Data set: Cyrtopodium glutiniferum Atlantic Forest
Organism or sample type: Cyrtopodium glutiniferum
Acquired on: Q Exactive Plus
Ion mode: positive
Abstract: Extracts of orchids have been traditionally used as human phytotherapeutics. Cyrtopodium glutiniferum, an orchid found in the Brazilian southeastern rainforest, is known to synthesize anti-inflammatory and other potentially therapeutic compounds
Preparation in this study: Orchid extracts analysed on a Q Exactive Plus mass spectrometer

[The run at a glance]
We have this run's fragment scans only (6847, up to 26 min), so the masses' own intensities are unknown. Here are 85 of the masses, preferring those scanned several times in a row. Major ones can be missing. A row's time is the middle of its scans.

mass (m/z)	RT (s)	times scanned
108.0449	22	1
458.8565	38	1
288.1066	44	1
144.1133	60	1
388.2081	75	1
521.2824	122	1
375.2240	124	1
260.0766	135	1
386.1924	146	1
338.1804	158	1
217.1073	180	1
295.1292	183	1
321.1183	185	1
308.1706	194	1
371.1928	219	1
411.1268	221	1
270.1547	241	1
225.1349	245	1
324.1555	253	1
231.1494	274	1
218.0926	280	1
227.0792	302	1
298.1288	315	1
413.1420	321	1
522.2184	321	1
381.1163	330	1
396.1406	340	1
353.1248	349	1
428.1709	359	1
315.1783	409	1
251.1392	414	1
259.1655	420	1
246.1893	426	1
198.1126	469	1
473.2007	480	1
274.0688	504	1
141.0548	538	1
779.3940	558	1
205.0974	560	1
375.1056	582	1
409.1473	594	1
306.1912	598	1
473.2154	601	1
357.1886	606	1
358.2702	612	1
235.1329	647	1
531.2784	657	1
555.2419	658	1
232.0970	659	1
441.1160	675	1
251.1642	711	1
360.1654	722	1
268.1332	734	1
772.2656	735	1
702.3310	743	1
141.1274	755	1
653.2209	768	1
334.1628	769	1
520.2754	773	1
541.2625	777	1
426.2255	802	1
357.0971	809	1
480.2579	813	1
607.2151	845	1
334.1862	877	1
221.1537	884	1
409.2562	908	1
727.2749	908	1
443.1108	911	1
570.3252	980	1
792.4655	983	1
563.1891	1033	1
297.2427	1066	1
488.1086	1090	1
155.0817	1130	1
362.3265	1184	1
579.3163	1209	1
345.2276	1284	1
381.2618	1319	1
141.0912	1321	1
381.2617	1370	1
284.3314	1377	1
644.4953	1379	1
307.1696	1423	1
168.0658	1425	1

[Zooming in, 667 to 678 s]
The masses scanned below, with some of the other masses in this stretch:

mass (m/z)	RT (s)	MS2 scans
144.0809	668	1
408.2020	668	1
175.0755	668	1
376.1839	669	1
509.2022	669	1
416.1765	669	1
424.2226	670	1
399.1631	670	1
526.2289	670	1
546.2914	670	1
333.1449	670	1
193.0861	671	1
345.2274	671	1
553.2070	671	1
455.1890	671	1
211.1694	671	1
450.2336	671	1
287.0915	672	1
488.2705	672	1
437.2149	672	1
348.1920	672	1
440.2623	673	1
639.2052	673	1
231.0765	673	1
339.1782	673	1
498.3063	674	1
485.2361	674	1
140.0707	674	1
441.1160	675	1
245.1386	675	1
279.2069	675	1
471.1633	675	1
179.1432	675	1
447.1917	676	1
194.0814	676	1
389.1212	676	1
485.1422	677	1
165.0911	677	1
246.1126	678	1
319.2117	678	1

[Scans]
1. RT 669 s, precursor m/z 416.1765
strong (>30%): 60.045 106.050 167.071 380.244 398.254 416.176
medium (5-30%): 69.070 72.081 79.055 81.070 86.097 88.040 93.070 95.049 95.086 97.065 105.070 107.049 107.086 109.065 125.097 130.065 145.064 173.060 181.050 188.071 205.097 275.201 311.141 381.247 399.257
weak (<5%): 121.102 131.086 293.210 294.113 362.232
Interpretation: Low-mass fragments fit 131.086 C10H11+, 130.065 C9H8N+, 125.097 C8H13O+, 121.102 C9H13+, 109.065 C7H9O+, 107.086 C8H11+, 107.049 C7H7O+, 106.050 C3H8NO3+, 105.070 C8H9+, 97.065 C6H9O+, 95.086 C7H11+, 95.049 C6H7O+, 93.070 C7H9+, 88.040 C3H6NO2+, 86.097 C5H12N+, 81.070 C6H9+, 79.055 C6H7+, 72.081 C4H10N+, 69.070 C5H9+. No confident formula. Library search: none.

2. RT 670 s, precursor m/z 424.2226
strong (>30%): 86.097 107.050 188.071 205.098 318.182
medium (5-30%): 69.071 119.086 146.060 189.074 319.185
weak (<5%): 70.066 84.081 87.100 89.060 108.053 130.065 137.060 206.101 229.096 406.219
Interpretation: Low-mass fragments fit 119.086 C9H11+, 107.050 C7H7O+, 86.097 C5H12N+, 69.071 C5H9+. No confident formula. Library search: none.

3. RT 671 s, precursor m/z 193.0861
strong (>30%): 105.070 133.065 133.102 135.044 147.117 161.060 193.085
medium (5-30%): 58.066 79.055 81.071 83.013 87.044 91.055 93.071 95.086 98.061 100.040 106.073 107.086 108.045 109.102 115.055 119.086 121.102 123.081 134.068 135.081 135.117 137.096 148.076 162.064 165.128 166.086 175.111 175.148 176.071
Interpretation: Neutral losses: CH4O to 161.060, C2H4O2 to 133.065, C2H2O3 to 119.086, C3H2O3 to 107.086. Low-mass fragments fit 137.096 C9H13O+, 135.081 C9H11O+, 133.102 C10H13+, 123.081 C8H11O+, 121.102 C9H13+, 119.086 C9H11+, 115.055 C9H7+, 109.102 C8H13+, 107.086 C8H11+, 105.070 C8H9+, 98.061 C5H8NO+, 95.086 C7H11+, 93.071 C7H9+, 91.055 C7H7+, 87.044 C4H7O2+, 83.013 C4H3O2+, 81.071 C6H9+. No confident formula. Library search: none.

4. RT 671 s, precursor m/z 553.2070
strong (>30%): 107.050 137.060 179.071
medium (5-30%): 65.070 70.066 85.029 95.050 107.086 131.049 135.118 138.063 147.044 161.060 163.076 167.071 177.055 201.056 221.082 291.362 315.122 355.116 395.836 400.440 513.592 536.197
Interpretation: Best ion formula, uncertain: C30H33O10+. Estimated probability 0.60.
Assigned peaks:
  m/z 85.029 C4H5O2+
  m/z 95.050 C6H7O+
  m/z 107.050 C7H7O+
  m/z 107.086 C8H11+
  m/z 131.049 C9H7O+
  m/z 135.118 C10H15+
  m/z 137.060 C8H9O2+
  m/z 147.044 C9H7O2+
  m/z 161.060 C10H9O2+
  m/z 163.076 C10H11O2+
  m/z 167.071 C9H11O3+
  m/z 177.055 C10H9O3+
  m/z 179.071 C10H11O3+
  m/z 201.056 C12H9O3+
  m/z 221.082 C12H13O4+

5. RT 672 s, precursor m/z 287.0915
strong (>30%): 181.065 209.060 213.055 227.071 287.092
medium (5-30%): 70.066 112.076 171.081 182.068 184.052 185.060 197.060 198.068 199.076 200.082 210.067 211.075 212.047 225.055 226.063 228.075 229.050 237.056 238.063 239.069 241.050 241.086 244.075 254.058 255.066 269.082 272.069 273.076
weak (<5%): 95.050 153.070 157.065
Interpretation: Neutral losses: CH4O to 255.066, CH2O2 to 241.086, C2H6O to 241.050, C2H4O2 to 227.071. Low-mass fragments fit 157.065 C11H9O+, 112.076 C6H10NO+, 95.050 C6H7O+. No confident formula. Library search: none.

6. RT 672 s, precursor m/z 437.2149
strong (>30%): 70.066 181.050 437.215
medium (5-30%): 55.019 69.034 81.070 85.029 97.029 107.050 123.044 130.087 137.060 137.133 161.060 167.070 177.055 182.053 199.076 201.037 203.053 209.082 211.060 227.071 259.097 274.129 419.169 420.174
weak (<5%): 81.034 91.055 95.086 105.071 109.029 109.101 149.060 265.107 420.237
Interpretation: Low-mass fragments fit 137.133 C10H17+, 130.087 C6H12NO2+, 123.044 C7H7O2+, 107.050 C7H7O+, 97.029 C5H5O2+, 85.029 C4H5O2+, 81.070 C6H9+, 69.034 C4H5O+. No confident formula. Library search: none.

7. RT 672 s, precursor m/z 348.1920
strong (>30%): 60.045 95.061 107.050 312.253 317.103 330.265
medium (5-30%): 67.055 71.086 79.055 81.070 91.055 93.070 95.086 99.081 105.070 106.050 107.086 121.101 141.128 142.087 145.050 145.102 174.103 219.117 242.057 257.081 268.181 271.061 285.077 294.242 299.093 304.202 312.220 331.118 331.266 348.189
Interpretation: Neutral losses: CO2 to 304.202. Low-mass fragments fit 145.102 C11H13+, 142.087 C7H12NO2+, 141.128 C9H17O+, 107.086 C8H11+, 107.050 C7H7O+, 106.050 C3H8NO3+, 105.070 C8H9+, 99.081 C6H11O+, 95.086 C7H11+, 95.061 C5H7N2+, 93.070 C7H9+, 91.055 C7H7+, 81.070 C6H9+, 79.055 C6H7+, 71.086 C5H11+, 67.055 C5H7+. No confident formula. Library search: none.

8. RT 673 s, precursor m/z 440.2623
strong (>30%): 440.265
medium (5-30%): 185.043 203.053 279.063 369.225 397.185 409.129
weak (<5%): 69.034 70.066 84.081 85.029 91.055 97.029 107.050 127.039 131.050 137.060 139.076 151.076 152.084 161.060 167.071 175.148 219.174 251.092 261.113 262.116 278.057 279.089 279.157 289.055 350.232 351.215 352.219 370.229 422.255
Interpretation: Best ion formula, uncertain: C21H39NNaO7+. This ion alone may not settle the call.

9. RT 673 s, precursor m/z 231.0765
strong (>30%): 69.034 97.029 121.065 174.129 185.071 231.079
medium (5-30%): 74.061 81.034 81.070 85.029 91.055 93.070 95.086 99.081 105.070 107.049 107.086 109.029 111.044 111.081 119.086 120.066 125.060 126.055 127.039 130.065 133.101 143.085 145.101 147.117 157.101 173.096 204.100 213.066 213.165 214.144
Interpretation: Neutral losses: H2O to 213.066, CH2O2 to 185.071. Low-mass fragments fit 130.065 C9H8N+, 125.060 C7H9O2+, 121.065 C8H9O+, 120.066 C4H10NO3+, 111.081 C7H11O+, 111.044 C6H7O2+, 109.029 C6H5O2+, 107.086 C8H11+, 107.049 C7H7O+, 105.070 C8H9+, 99.081 C6H11O+, 97.029 C5H5O2+, 93.070 C7H9+, 91.055 C7H7+, 85.029 C4H5O2+, 81.070 C6H9+, 81.034 C5H5O+, 74.061 C3H8NO+. No confident formula. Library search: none.

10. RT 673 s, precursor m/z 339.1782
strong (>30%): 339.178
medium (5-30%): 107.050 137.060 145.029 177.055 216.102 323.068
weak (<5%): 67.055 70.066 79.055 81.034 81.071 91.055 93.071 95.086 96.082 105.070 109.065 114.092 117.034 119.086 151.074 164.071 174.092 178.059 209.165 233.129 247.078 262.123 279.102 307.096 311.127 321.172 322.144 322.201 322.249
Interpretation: Low-mass fragments fit 119.086 C9H11+, 114.092 C6H12NO+, 109.065 C7H9O+, 107.050 C7H7O+, 105.070 C8H9+, 96.082 C6H10N+, 95.086 C7H11+, 93.071 C7H9+, 91.055 C7H7+, 81.071 C6H9+, 81.034 C5H5O+, 79.055 C6H7+, 70.066 C4H8N+, 67.055 C5H7+. No confident formula. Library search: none.

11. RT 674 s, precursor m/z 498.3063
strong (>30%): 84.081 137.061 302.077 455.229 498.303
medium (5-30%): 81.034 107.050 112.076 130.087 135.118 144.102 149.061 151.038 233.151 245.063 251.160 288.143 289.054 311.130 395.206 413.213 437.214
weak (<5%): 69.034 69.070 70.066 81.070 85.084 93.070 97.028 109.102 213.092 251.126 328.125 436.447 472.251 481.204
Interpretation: Low-mass fragments fit 144.102 C7H14NO2+, 137.061 C8H9O2+, 135.118 C10H15+, 130.087 C6H12NO2+, 112.076 C6H10NO+, 107.050 C7H7O+, 84.081 C5H10N+, 81.034 C5H5O+. No confident formula. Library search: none.

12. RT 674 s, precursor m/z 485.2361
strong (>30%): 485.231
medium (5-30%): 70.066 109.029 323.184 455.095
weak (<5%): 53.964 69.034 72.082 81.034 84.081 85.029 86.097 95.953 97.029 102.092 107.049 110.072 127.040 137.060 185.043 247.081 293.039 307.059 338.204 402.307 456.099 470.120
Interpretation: Neutral losses: C6H10O5 to 323.184. Low-mass fragments fit 137.060 C8H9O2+, 127.040 C6H7O3+, 110.072 C5H8N3+, 109.029 C6H5O2+, 107.049 C7H7O+, 102.092 C5H12NO+, 97.029 C5H5O2+, 86.097 C5H12N+, 85.029 C4H5O2+, 84.081 C5H10N+, 81.034 C5H5O+, 70.066 C4H8N+, 69.034 C4H5O+. No confident formula. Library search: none.

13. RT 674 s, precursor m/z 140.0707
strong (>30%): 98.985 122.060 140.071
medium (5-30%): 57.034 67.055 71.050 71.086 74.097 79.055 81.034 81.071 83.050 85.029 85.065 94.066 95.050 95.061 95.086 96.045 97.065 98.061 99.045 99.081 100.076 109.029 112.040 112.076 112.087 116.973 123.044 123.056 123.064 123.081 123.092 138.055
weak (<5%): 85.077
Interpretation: Ion formula C7H10NO2+; adduct and structure open.

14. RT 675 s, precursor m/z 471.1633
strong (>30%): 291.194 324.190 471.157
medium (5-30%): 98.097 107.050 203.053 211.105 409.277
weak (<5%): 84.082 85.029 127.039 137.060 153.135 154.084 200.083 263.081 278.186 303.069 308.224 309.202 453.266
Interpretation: Ion formula C20H32KO10+; adduct and structure open. This ion alone may not settle the call.

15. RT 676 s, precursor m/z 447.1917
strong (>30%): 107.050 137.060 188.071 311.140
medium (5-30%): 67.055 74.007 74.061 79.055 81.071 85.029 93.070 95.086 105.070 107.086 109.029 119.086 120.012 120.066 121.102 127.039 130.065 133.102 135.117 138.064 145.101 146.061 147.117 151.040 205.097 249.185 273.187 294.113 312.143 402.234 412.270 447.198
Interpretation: Low-mass fragments fit 145.101 C11H13+, 135.117 C10H15+, 133.102 C10H13+, 130.065 C9H8N+, 127.039 C6H7O3+, 121.102 C9H13+, 120.066 C4H10NO3+, 119.086 C9H11+, 109.029 C6H5O2+, 107.086 C8H11+, 107.050 C7H7O+, 105.070 C8H9+, 95.086 C7H11+, 93.070 C7H9+, 85.029 C4H5O2+, 81.071 C6H9+, 79.055 C6H7+, 74.061 C3H8NO+, 67.055 C5H7+. No confident formula. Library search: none.

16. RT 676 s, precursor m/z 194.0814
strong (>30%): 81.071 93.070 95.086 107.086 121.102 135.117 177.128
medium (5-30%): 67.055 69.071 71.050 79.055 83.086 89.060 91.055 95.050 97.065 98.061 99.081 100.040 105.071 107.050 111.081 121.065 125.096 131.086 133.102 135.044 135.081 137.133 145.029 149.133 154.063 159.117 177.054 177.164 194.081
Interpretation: Best ion formula, uncertain: C10H12NO3+. Estimated probability 0.79.
Assigned peaks:
  m/z 67.055 C5H7+
  m/z 69.071 C5H9+
  m/z 71.050 C4H7O+
  m/z 79.055 C6H7+
  m/z 81.071 C6H9+
  m/z 89.060 C4H9O2+
  m/z 91.055 C7H7+
  m/z 93.070 C7H9+
  m/z 95.050 C6H7O+ (loss of C4H5NO2)
  m/z 95.086 C7H11+ (loss of C3HNO3)
  m/z 97.065 C6H9O+ (loss of C4H3NO2)
  m/z 98.061 C5H8NO+ (loss of C5H4O2)
  m/z 100.040 C4H6NO2+ (loss of C6H6O)
  m/z 105.071 C8H9+ (loss of C2H3NO3)
  m/z 107.050 C7H7O+ (loss of C3H5NO2)
  m/z 107.086 C8H11+ (loss of C2HNO3)
  m/z 111.081 C7H11O+ (loss of C3HNO2)
  m/z 121.065 C8H9O+ (loss of C2H3NO2)
  m/z 135.044 C8H7O2+ (loss of C2H5NO)
  m/z 135.081 C9H11O+ (loss of CHNO2)
  m/z 145.029 C9H5O2+
  m/z 194.081 C10H12NO3+ (precursor)

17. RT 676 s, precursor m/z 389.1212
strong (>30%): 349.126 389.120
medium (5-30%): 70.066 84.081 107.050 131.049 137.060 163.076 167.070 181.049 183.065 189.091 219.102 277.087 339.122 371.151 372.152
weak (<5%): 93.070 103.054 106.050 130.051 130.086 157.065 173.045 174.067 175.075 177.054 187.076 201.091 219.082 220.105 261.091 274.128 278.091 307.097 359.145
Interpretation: Low-mass fragments fit 107.050 C7H7O+, 84.081 C5H10N+, 70.066 C4H8N+. No confident formula. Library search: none.

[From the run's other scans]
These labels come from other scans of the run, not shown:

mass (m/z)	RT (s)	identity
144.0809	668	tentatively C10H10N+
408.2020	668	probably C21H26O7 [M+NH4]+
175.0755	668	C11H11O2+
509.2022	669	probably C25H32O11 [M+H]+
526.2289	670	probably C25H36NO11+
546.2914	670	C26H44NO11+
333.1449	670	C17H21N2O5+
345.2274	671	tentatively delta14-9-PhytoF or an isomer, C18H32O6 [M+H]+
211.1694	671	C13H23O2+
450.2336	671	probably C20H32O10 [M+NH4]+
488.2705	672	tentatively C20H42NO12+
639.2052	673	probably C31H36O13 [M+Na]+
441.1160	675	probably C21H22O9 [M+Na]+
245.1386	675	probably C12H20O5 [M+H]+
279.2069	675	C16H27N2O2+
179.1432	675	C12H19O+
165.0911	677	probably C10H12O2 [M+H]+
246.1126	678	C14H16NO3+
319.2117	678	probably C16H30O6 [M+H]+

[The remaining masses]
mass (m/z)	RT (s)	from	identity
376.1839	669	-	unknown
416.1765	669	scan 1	unknown
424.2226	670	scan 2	unknown
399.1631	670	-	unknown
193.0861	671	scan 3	unknown
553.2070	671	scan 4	tentatively C30H33O10+
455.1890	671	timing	probably [M+Na]+ of the molecule that gives 450.2336 (C20H32O10)
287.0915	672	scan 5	unknown
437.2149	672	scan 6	unknown
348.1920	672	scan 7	unknown
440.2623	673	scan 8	tentatively C21H39NNaO7+
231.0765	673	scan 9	unknown
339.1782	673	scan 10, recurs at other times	unknown (perhaps background, or a peak's tail)
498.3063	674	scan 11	unknown
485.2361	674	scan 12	unknown
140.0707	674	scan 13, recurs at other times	probably C7H10NO2+ (perhaps background, or a peak's tail)
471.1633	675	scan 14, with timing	probably [M+K]+ of the molecule that gives 450.2336 (C20H32O10)
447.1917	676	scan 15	unknown
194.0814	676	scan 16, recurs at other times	tentatively C10H12NO3+ (perhaps background, or a peak's tail)
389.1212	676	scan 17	unknown
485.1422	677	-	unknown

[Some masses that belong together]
- At 671 s, 3 masses probably come from one molecule, C20H32O10: 450.2336 [M+NH4]+, 455.1890 [M+Na]+ and 471.1633 [M+K]+.